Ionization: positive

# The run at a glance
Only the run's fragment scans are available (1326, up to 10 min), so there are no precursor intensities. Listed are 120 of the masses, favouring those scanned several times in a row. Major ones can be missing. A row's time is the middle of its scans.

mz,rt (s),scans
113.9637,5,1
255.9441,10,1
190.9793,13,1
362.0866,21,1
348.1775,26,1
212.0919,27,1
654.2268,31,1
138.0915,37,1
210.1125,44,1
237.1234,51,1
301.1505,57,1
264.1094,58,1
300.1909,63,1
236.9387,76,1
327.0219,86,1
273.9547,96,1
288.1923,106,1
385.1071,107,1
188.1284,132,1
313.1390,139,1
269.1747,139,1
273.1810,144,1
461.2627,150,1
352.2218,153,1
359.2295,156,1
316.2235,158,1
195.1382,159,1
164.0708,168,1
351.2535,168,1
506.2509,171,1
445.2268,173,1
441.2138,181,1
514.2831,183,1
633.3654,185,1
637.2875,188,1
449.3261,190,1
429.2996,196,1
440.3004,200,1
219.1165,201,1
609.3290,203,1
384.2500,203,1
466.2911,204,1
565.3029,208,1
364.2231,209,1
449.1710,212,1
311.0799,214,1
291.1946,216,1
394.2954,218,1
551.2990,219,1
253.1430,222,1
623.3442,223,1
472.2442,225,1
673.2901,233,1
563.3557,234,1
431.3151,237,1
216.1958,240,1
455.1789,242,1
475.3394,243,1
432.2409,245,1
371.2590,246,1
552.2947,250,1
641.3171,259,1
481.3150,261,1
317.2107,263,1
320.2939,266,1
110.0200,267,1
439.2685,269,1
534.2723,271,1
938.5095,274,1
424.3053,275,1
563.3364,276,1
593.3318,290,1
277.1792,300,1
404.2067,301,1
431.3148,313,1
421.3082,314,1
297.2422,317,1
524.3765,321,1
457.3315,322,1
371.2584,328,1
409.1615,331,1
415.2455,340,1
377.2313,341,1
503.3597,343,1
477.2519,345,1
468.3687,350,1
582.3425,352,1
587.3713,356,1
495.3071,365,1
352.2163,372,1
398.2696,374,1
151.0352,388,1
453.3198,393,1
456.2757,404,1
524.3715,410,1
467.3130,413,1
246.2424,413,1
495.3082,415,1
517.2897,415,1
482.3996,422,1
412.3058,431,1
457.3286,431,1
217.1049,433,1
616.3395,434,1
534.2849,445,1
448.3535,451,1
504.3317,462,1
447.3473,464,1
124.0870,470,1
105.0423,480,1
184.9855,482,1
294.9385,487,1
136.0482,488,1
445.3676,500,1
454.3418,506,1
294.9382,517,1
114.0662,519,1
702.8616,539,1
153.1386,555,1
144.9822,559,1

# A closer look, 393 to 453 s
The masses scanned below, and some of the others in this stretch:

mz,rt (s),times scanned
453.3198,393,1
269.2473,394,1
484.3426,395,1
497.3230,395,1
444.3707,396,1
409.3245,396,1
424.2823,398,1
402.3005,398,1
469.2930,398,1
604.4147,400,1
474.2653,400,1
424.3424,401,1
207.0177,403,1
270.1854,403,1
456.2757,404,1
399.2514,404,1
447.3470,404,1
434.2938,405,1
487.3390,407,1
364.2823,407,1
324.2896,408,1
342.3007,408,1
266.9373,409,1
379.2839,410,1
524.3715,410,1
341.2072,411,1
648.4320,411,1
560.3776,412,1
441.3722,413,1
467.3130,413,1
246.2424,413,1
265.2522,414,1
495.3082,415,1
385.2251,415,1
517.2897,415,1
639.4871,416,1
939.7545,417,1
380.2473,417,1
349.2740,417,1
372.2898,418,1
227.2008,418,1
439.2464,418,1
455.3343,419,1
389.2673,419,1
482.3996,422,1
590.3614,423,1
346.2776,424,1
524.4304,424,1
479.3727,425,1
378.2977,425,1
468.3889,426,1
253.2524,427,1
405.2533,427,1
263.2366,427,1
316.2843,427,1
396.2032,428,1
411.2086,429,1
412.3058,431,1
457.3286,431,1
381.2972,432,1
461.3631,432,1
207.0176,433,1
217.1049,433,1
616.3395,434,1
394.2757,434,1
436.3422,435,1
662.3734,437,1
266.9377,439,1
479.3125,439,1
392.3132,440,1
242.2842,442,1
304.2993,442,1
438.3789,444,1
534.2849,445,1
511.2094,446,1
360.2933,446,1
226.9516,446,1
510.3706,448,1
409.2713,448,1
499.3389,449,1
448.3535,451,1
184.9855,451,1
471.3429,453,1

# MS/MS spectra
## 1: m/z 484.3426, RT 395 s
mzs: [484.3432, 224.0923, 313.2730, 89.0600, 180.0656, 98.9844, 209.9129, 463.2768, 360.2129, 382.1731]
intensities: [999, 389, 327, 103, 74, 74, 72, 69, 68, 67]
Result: Formula candidates: C30H46NO4+ 0.54. If right, neutral C30H45NO4, [M+H]+. Assuming C30H46NO4+: fragment formulas: 313.2730 C19H37O3+, 224.0923 C11H14NO4+, 180.0656 C9H10NO3+. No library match.

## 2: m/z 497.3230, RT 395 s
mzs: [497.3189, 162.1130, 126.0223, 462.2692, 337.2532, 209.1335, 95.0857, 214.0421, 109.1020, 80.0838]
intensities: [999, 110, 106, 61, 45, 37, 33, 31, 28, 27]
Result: By mass alone: 162.1130 C7H16NO3+, 109.1020 C8H13+, 95.0857 C7H11+. No formula scored well. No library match.

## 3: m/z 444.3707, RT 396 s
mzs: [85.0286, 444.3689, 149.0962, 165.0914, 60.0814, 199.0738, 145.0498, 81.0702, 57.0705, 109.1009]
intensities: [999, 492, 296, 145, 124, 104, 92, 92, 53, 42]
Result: [M+H]+ of CAR 18:0;O, C25H49NO5 (rule-based lipid annotation). The places of the oxygens and of any double bond are not determined.
Fragment ions:
- 57.0705: C4H9+
- 60.0814: C3H10N+
- 81.0702: C6H9+
- 85.0286: C4H5O2+
- 109.1009: C8H13+
- 145.0498: C6H9O4+
- 149.0962: C10H13O+
- 165.0914: C10H13O2+
- 444.3689: C25H50NO5+ (precursor)

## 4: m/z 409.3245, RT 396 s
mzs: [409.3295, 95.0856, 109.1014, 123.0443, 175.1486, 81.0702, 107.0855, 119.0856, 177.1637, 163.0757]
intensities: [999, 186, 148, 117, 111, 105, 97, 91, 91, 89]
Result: By mass alone: 123.0443 C7H7O2+, 119.0856 C9H11+, 109.1014 C8H13+, 107.0855 C8H11+, 95.0856 C7H11+, 81.0702 C6H9+. No formula scored well. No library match.

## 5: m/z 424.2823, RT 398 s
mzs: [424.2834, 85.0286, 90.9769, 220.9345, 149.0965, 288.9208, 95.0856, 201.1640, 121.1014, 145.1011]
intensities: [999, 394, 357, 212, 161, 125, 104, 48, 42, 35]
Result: Tentatively the lipid FA 22:6 amide of serinol (C25H39NO3, [M+Na]+). This ion alone may not settle the call. Confidence 0.66.
Fragment ions:
- 85.0286: C4H5O2+
- 95.0856: C7H11+
- 121.1014: C9H13+
- 145.1011: C11H13+
- 149.0965: C10H13O+
- 201.1640: C15H21+
- 424.2834: C25H39NNaO3+ (precursor)

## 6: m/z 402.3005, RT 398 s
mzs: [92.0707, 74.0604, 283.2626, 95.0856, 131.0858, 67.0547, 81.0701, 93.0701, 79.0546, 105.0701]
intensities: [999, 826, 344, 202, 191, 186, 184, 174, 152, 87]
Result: Appears at about the same time as scan 5, and together they fit one molecule, C25H39NO3, as [M+Na]+ there and [M+H]+ here. That would make the ion C25H40NO3+.
Fragment ions:
- 67.0547: C5H7+
- 74.0604: C3H8NO+
- 79.0546: C6H7+
- 81.0701: C6H9+
- 92.0707: C3H10NO2+
- 93.0701: C7H9+
- 95.0856: C7H11+
- 105.0701: C8H9+
- 131.0858: C10H11+
- 283.2626: C18H35O2+

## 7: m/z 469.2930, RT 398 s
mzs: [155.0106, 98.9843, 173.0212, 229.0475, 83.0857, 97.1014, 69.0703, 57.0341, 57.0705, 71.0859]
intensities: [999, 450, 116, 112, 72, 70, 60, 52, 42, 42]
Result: [M+H]+ of LPG O-16:1, C22H45O8P. Confidence 0.93.
Fragment ions:
- 57.0341: C3H5O+
- 57.0705: C4H9+
- 69.0703: C5H9+
- 71.0859: C5H11+
- 83.0857: C6H11+
- 97.1014: C7H13+
- 98.9843: H4O4P+
- 155.0106: C3H8O5P+
- 173.0212: C3H10O6P+
- 229.0475: C6H14O7P+

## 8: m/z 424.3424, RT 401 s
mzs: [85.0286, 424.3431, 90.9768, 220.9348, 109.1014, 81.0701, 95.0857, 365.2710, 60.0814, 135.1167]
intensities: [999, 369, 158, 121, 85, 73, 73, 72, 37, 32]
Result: [M+H]+ of CAR 18:2, C25H45NO4 (rule-based lipid annotation). The chain is known only by its carbons and double bonds.
Fragment ions:
- 81.0701: C6H9+
- 85.0286: C4H5O2+
- 95.0857: C7H11+
- 109.1014: C8H13+
- 365.2710: C22H37O4+ (loss of C3H9N)
- 424.3431: C25H46NO4+ (precursor)

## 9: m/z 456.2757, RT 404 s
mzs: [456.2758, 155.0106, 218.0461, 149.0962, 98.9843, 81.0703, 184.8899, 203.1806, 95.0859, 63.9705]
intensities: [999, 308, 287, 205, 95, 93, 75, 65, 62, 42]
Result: Likely formula C22H43NO5S ([M+Na]+, ion C22H43NNaO5S+). This ion alone may not settle the call. Confidence 0.93.
Fragment ions:
- 81.0703: C6H9+
- 95.0859: C7H11+
- 149.0962: C10H13O+
- 203.1806: C15H23+
- 456.2758: C22H43NNaO5S+ (precursor)

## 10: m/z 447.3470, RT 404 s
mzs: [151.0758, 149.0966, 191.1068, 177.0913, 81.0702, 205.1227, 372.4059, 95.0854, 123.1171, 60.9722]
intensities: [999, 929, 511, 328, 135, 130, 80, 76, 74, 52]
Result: The ion is C28H47O4+. Confidence 0.92.
Fragment ions:
- 81.0702: C6H9+
- 95.0854: C7H11+
- 123.1171: C9H15+
- 149.0966: C10H13O+
- 151.0758: C9H11O2+
- 177.0913: C11H13O2+
- 191.1068: C12H15O2+
- 205.1227: C13H17O2+

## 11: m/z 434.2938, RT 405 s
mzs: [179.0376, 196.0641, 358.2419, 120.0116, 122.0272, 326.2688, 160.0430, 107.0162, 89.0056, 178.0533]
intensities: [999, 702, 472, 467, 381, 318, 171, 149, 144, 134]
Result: Comes out with scan 9, and the two masses fit one molecule, C22H43NO5S, as [M+Na]+ there and [M+H]+ here. Tentatively CCCCCCCCCCCCCCCC(=O)NC(CSCC(O)CO)C(=O)O or a related isomer (C22H43NO5S, [M+H]+). Confidence 0.51. Likely class: Carboxylic acids and derivatives.
Fragment ions:
- 89.0056: C3H5OS+
- 107.0162: C3H7O2S+
- 120.0116: C3H6NO2S+
- 122.0272: C3H8NO2S+
- 160.0430: C6H10NO2S+
- 178.0533: C6H12NO3S+
- 179.0376: C6H11O4S+
- 196.0641: C6H14NO4S+
- 326.2688: C19H36NO3+
- 358.2419: C19H36NO3S+ (loss of C3H8O2)

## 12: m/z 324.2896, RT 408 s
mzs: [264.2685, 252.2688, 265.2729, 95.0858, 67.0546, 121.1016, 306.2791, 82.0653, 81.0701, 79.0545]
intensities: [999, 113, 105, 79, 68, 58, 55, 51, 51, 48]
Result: Cer 18:1;O2/2:0, C20H39NO3, [M+H-H2O]+ (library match). Double-bond positions are not determined.
Fragment ions:
- 67.0546: C5H7+
- 79.0545: C6H7+
- 81.0701: C6H9+
- 95.0858: C7H11+
- 121.1016: C9H13+
- 252.2688: C17H34N+ (loss of C3H4O2)
- 264.2685: C18H34N+ (loss of C2H4O2)
- 306.2791: C20H36NO+ (loss of H2O)

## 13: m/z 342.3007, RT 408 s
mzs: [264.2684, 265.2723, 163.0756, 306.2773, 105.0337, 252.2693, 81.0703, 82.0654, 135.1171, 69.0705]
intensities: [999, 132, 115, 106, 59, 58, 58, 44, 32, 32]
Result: [M+H]+ of Cer 20:1;O2, C20H39NO3. Confidence 0.94.
Fragment ions:
- 81.0703: C6H9+
- 82.0654: C5H8N+
- 105.0337: C7H5O+
- 252.2693: C17H34N+ (loss of C3H6O3)
- 264.2684: C18H34N+ (loss of C2H6O3)

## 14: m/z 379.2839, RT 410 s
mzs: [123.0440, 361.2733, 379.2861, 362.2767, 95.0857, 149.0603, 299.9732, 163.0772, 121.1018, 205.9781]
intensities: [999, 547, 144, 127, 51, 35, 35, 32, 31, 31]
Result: The ion is C23H39O4+. Confidence 1.00.
Fragment ions:
- 95.0857: C7H11+
- 123.0440: C7H7O2+
- 361.2733: C23H37O3+ (loss of H2O)
- 379.2861: C23H39O4+ (precursor)

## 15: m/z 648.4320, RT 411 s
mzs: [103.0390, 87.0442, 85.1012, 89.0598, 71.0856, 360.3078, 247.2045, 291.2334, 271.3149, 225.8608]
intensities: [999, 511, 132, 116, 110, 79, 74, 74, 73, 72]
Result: Likely formula C33H58O11 ([M+NH4]+, ion C33H62NO11+). Confidence 0.93.
Fragment ions:
- 71.0856: C5H11+
- 85.1012: C6H13+
- 87.0442: C4H7O2+
- 89.0598: C4H9O2+
- 103.0390: C4H7O3+
- 291.2334: C19H31O2+
Candidates for C33H58O11 [M+NH4]+, with the chance of each:
- CCCCCCCCCc1ccc(OCCOCCOCCOCCOCCOCCOCCOCCOCC(=O)O)cc1 (in silico): 0.11
- CCC(C)CCC(CC)c1ccc(OCCOCCOCCOCCOCCOCCOCCOCCOCC(=O)O)cc1: 0.05
- none of these: 0.84

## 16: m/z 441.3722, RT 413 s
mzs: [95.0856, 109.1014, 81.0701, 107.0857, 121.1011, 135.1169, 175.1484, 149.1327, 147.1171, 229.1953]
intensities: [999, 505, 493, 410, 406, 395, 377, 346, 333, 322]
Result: Likely formula C30H48O2 ([M+H]+, ion C30H49O2+). Confidence 0.80.
Fragment ions:
- 81.0701: C6H9+
- 95.0856: C7H11+
- 107.0857: C8H11+
- 109.1014: C8H13+
- 121.1011: C9H13+
- 135.1169: C10H15+
- 147.1171: C11H15+
- 149.1327: C11H17+
- 175.1484: C13H19+
- 229.1953: C17H25+
Candidates, with the chance of each:
- Soyaspongenol C, CC1(C)C=CC2(C)CCC3(C)C(=CCC4C5(C)CCC(O)C(C)(CO)C5CCC43C)C2C1 as [M+H]+: 0.21
- soyasapogenol B, CC1(C)CC(O)C2(C)CCC3(C)C(=CCC4C5(C)CCC(O)C(C)(CO)C5CCC43C)C2C1 as [M+H-H2O]+: 0.08
- CC1C(=O)CCC2C1(C)CCC1C2(C)CCC2(C)C3CC(C)(CO)CCC3(CO)CCC12C as [M+H-H2O]+: 0.03
- none of these: 0.68

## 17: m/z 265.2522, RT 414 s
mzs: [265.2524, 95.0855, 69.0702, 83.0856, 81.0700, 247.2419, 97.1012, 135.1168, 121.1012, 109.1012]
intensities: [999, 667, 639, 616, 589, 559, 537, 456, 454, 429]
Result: The ion is C18H33O+. Confidence 1.00.
Fragment ions:
- 69.0702: C5H9+
- 81.0700: C6H9+
- 83.0856: C6H11+
- 95.0855: C7H11+
- 97.1012: C7H13+
- 109.1012: C8H13+
- 121.1012: C9H13+
- 135.1168: C10H15+
- 247.2419: C18H31+ (loss of H2O)
- 265.2524: C18H33O+ (precursor)

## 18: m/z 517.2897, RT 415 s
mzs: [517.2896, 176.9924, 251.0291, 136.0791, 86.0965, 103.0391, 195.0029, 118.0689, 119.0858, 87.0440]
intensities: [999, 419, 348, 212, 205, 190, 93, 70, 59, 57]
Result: By mass alone: 119.0858 C9H11+, 103.0391 C4H7O3+, 87.0440 C4H7O2+, 86.0965 C5H12N+. No formula scored well. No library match.

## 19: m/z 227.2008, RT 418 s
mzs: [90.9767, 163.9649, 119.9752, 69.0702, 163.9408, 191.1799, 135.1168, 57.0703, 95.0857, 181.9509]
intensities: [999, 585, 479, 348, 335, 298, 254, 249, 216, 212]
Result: The ion is C14H27O2+. Much of the strong signal is not assigned to this ion.

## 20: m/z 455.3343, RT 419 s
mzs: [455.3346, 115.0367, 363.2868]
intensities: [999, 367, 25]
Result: Likely formula C24H48O6 ([M+Na]+, ion C24H48NaO6+). Confidence 0.99. Likely class: Fatty Acyls.
Fragment ions:
- 115.0367: C3H8NaO3+
- 363.2868: C21H40NaO3+ (loss of C3H8O3)
- 455.3346: C24H48NaO6+ (precursor)

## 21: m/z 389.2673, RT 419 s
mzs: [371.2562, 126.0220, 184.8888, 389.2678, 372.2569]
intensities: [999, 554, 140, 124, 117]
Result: Tentative composition C24H37O4+. May be an in-source fragment.

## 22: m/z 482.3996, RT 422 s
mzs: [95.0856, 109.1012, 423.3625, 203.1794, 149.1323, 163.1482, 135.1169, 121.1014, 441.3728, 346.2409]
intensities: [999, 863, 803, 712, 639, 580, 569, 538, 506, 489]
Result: The ion is C32H52NO2+. This ion alone may not settle the call. Confidence 0.94.
Fragment ions:
- 95.0856: C7H11+
- 109.1012: C8H13+
- 121.1014: C9H13+
- 135.1169: C10H15+
- 149.1323: C11H17+
- 163.1482: C12H19+
- 203.1794: C15H23+
- 423.3625: C30H47O+ (loss of C2H5NO)
- 441.3728: C30H49O2+ (loss of C2H3N)

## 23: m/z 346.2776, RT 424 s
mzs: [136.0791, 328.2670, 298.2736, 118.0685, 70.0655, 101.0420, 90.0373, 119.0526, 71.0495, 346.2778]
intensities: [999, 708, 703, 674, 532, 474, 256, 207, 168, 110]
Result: Likely formula C19H39NO2S ([M+H]+, ion C19H40NO2S+). Confidence 0.95.
Fragment ions:
- 70.0655: C4H8N+
- 71.0495: C4H7O+
- 90.0373: C3H8NS+
- 101.0420: C5H9S+
- 118.0685: C5H12NS+
- 119.0526: C5H11OS+
- 136.0791: C5H14NOS+
- 298.2736: C18H36NO2+ (loss of CH4S)
- 328.2670: C19H38NOS+ (loss of H2O)
- 346.2778: C19H40NO2S+ (precursor)

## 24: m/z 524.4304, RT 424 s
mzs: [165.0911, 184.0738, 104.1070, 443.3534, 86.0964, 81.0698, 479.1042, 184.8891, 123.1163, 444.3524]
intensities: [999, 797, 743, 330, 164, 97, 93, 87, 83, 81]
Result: By mass alone: 123.1163 C9H15+, 104.1070 C5H14NO+, 86.0964 C5H12N+, 81.0698 C6H9+. No formula scored well. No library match.

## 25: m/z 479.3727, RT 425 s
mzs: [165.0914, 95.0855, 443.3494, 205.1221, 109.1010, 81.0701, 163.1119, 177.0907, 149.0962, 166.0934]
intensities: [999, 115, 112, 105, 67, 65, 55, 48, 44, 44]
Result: Likely formula C29H50O5 ([M+H]+, ion C29H51O5+). Confidence 0.96.
Fragment ions:
- 81.0701: C6H9+
- 95.0855: C7H11+
- 109.1010: C8H13+
- 149.0962: C10H13O+
- 163.1119: C11H15O+
- 165.0914: C10H13O2+
- 177.0907: C11H13O2+
- 205.1221: C13H17O2+

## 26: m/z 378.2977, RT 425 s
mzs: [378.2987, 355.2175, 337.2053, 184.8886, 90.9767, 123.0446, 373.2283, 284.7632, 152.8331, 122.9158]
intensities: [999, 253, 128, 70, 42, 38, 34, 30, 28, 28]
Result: The ion is C21H41NNaO3+. This ion alone may not settle the call.

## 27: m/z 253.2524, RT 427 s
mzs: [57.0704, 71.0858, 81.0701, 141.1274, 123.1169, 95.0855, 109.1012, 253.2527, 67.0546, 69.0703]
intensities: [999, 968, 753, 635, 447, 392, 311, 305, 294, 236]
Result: The ion is C17H33O+. Confidence 1.00. Likely class: Fatty Acyls.
Fragment ions:
- 57.0704: C4H9+
- 67.0546: C5H7+
- 69.0703: C5H9+
- 71.0858: C5H11+
- 81.0701: C6H9+
- 95.0855: C7H11+
- 109.1012: C8H13+
- 123.1169: C9H15+
- 141.1274: C9H17O+
- 253.2527: C17H33O+ (precursor)

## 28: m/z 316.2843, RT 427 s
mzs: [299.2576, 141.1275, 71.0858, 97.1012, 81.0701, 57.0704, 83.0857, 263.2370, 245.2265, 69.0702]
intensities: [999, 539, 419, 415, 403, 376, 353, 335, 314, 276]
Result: Level 3: related to the [M+NH4]+ ion of Nephromopsic acid, CCCCCCCCCCCCCC1OC(=O)C(C)C1C(=O)O, with -CO (-27.9949 Da). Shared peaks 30, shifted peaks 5. Formula C18H34O3, [M+NH4]+. Treat the relationship as a lead only.
Fragment ions:
- 57.0704: C4H9+
- 69.0702: C5H9+
- 71.0858: C5H11+
- 81.0701: C6H9+
- 83.0857: C6H11+
- 97.1012: C7H13+
- 245.2265: C18H29+
- 263.2370: C18H31O+ (loss of 2 H2O + NH3)
- 299.2576: C18H35O3+ (loss of NH3)

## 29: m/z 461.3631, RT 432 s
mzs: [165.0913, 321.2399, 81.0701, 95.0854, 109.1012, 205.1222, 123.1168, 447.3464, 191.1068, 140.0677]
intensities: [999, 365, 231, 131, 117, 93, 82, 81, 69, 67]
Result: Tentatively 13'-carboxy-alpha-tocopherol, Cc1c(C)c2c(c(C)c1O)CCC(C)(CCCC(C)CCCC(C)CCCC(C)C(=O)O)O2 or a related isomer (C29H48O4, [M+H]+). Confidence 0.50.
Fragment ions:
- 81.0701: C6H9+
- 95.0854: C7H11+
- 109.1012: C8H13+
- 123.1168: C9H15+
- 165.0913: C10H13O2+
- 191.1068: C12H15O2+
- 205.1222: C13H17O2+
- 447.3464: C28H47O4+ (loss of CH2)

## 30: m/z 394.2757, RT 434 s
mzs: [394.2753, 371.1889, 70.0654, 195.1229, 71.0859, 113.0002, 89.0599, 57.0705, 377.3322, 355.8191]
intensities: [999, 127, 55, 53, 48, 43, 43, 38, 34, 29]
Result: Tentative composition C21H41NNaO2S+. This ion alone may not settle the call. Confidence 0.70.
Fragment ions:
- 57.0705: C4H9+
- 70.0654: C4H8N+
- 71.0859: C5H11+
- 394.2753: C21H41NNaO2S+ (precursor)

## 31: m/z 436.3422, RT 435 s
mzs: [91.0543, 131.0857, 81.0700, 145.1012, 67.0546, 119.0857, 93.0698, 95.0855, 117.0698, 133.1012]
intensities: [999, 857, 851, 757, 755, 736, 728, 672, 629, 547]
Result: The ion is C26H46NO4+. Confidence 0.99.
Fragment ions:
- 67.0546: C5H7+
- 81.0700: C6H9+
- 91.0543: C7H7+
- 93.0698: C7H9+
- 95.0855: C7H11+
- 117.0698: C9H9+
- 119.0857: C9H11+
- 131.0857: C10H11+
- 133.1012: C10H13+
- 145.1012: C11H13+

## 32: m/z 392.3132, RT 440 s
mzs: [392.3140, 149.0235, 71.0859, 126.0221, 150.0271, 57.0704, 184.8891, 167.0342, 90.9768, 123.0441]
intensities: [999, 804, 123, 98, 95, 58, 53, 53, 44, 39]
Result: The ion is C22H43NNaO3+. This ion alone may not settle the call.

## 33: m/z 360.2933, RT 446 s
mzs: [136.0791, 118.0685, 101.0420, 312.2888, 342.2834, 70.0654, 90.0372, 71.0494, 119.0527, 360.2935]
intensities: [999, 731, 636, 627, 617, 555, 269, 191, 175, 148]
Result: Likely formula C20H41NO2S ([M+H]+, ion C20H42NO2S+). Confidence 0.99.
Fragment ions:
- 70.0654: C4H8N+
- 71.0494: C4H7O+
- 90.0372: C3H8NS+
- 101.0420: C5H9S+
- 118.0685: C5H12NS+
- 119.0527: C5H11OS+
- 136.0791: C5H14NOS+
- 312.2888: C19H38NO2+ (loss of CH4S)
- 342.2834: C20H40NOS+ (loss of H2O)
- 360.2935: C20H42NO2S+ (precursor)

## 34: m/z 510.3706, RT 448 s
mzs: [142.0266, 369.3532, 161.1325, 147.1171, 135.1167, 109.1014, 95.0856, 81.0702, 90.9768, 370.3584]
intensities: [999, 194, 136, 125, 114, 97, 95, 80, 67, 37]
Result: [M+H]+ of C29H52NO4P; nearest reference CC(C)CCCC(C)C1CCC2C3CC=C4CC(OP(=O)(O)OCCN)CCC4(C)C3CCC12C, or a close isomer.
Fragment ions:
- 81.0702: C6H9+
- 95.0856: C7H11+
- 109.1014: C8H13+
- 135.1167: C10H15+
- 142.0266: C2H9NO4P+
- 147.1171: C11H15+
- 161.1325: C12H17+
- 369.3532: C27H45+

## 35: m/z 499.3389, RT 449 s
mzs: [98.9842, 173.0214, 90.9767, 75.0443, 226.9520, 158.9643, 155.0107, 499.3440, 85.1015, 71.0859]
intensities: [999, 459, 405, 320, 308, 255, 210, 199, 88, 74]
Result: Tentatively the lipid LPG O-18:0 (C24H51O8P, [M+H]+). Confidence 0.54.
Fragment ions:
- 71.0859: C5H11+
- 75.0443: C3H7O2+
- 85.1015: C6H13+
- 98.9842: H4O4P+
- 155.0107: C3H8O5P+
- 173.0214: C3H10O6P+
- 499.3440: C24H52O8P+ (precursor)

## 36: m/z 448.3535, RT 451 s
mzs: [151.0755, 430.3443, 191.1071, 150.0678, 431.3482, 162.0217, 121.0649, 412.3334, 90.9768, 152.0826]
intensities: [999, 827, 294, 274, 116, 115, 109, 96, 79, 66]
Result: Level 4: C26H45N3O3 | [M+H]+.
Fragment ions:
- 121.0649: C8H9O+
- 150.0678: C9H10O2+•
- 151.0755: C9H11O2+
- 152.0826: C7H10N3O+
- 191.1071: C12H15O2+
- 412.3334: C26H42N3O+ (loss of 2 H2O)
- 430.3443: C26H44N3O2+ (loss of H2O)

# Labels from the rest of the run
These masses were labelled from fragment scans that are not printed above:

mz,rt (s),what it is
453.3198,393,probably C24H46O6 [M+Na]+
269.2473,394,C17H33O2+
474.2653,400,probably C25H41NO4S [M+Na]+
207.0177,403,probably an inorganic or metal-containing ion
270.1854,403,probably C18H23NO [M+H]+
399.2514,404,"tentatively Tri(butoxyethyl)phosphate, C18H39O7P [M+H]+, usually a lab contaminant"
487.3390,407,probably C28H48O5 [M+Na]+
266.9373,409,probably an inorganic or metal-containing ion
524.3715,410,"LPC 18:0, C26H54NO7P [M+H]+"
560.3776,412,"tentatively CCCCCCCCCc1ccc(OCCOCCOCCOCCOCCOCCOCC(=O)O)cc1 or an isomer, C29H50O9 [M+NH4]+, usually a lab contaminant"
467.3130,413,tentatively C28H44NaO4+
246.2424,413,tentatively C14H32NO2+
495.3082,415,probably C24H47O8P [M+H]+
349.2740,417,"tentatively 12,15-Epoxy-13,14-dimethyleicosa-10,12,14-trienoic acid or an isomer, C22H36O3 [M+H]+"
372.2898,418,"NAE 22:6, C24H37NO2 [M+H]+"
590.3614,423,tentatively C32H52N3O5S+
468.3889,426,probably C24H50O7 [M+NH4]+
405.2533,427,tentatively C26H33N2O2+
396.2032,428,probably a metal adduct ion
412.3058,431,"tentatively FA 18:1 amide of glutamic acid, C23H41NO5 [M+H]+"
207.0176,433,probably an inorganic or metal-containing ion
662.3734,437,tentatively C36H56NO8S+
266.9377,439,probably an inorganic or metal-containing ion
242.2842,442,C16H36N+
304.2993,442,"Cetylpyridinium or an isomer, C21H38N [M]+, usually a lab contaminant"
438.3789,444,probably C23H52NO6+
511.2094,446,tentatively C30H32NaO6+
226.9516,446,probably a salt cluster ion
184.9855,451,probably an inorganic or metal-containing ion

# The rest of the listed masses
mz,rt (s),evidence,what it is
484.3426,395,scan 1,not assigned
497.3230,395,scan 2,not assigned
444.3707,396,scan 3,"CAR 18:0;O, C25H49NO5 [M+H]+"
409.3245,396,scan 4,not assigned
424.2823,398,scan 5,"tentatively FA 22:6 amide of serinol, C25H39NO3 [M+Na]+"
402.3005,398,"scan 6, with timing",probably [M+H]+ of the molecule that gives 424.2823 (tentatively FA 22:6 amide of serinol)
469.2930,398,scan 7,"LPG O-16:1, C22H45O8P [M+H]+"
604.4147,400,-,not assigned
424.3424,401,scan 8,"CAR 18:2, C25H45NO4 [M+H]+"
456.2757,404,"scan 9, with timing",probably [M+Na]+ of the molecule that gives 434.2938 (tentatively CCCCCCCCCCCCCCCC(=O)NC(CSCC(O)CO)C(=O)O or an isomer)
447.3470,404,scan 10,C28H47O4+
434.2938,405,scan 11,"tentatively CCCCCCCCCCCCCCCC(=O)NC(CSCC(O)CO)C(=O)O or an isomer, C22H43NO5S [M+H]+"
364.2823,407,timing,probably [M+Na]+ of the molecule that gives 342.3007 (Cer 20:1;O2)
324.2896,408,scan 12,"putatively Cer 18:1;O2/2:0, C20H39NO3 [M+H-H2O]+"
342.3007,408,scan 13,"Cer 20:1;O2, C20H39NO3 [M+H]+"
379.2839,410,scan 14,C23H39O4+
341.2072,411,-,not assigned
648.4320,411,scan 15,probably C33H58O11 [M+NH4]+
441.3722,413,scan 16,probably C30H48O2 [M+H]+
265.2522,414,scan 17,C18H33O+
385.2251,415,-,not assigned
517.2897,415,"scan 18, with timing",probably [M+Na]+ of the molecule that gives 495.3082 (C24H47O8P)
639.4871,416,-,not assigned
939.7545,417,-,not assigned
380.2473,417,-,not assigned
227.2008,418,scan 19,probably C14H27O2+ (the spectrum may be mixed)
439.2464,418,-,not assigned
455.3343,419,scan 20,probably C24H48O6 [M+Na]+
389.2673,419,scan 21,tentatively C24H37O4+
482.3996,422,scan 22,probably C32H52NO2+
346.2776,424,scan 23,probably C19H39NO2S [M+H]+
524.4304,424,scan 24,not assigned
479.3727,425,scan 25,probably C29H50O5 [M+H]+
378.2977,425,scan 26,probably C21H41NNaO3+
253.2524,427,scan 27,C17H33O+
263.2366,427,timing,probably [M+H-2H2O]+ of the molecule that gives 316.2843 (C18H34O3)
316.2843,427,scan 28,probably C18H34O3 [M+NH4]+
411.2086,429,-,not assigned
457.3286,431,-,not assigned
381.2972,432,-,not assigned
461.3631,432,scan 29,"tentatively 13'-carboxy-alpha-tocopherol or an isomer, C29H48O4 [M+H]+"
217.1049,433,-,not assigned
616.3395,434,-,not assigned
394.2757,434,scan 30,tentatively C21H41NNaO2S+
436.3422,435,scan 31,C26H46NO4+
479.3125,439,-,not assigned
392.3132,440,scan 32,probably C22H43NNaO3+
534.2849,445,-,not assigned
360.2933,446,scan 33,probably C20H41NO2S [M+H]+
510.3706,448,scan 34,"tentatively CC(C)CCCC(C)C1CCC2C3CC=C4CC(OP(=O)(O)OCCN)CCC4(C)C3CCC12C or an isomer, C29H52NO4P [M+H]+"
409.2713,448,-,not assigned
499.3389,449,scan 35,"tentatively LPG O-18:0, C24H51O8P [M+H]+"
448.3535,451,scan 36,probably C26H45N3O3 [M+H]+
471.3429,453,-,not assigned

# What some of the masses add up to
- At 398 s, 2 masses probably come from one molecule, tentatively FA 22:6 amide of serinol (C25H39NO3): 424.2823 [M+Na]+ and 402.3005 [M+H]+.
- At 405 s, 2 masses probably come from one molecule, tentatively CCCCCCCCCCCCCCCC(=O)NC(CSCC(O)CO)C(=O)O or an isomer (C22H43NO5S): 434.2938 [M+H]+ and 456.2757 [M+Na]+.
- At 408 s, 2 masses probably come from one molecule, Cer 20:1;O2 (C20H39NO3): 342.3007 [M+H]+ and 364.2823 [M+Na]+.
- At 415 s, 2 masses probably come from one molecule, C24H47O8P: 495.3082 [M+H]+ and 517.2897 [M+Na]+.
- At 427 s, 2 masses probably come from one molecule, C18H34O3: 316.2843 [M+NH4]+ and 263.2366 [M+H-2H2O]+.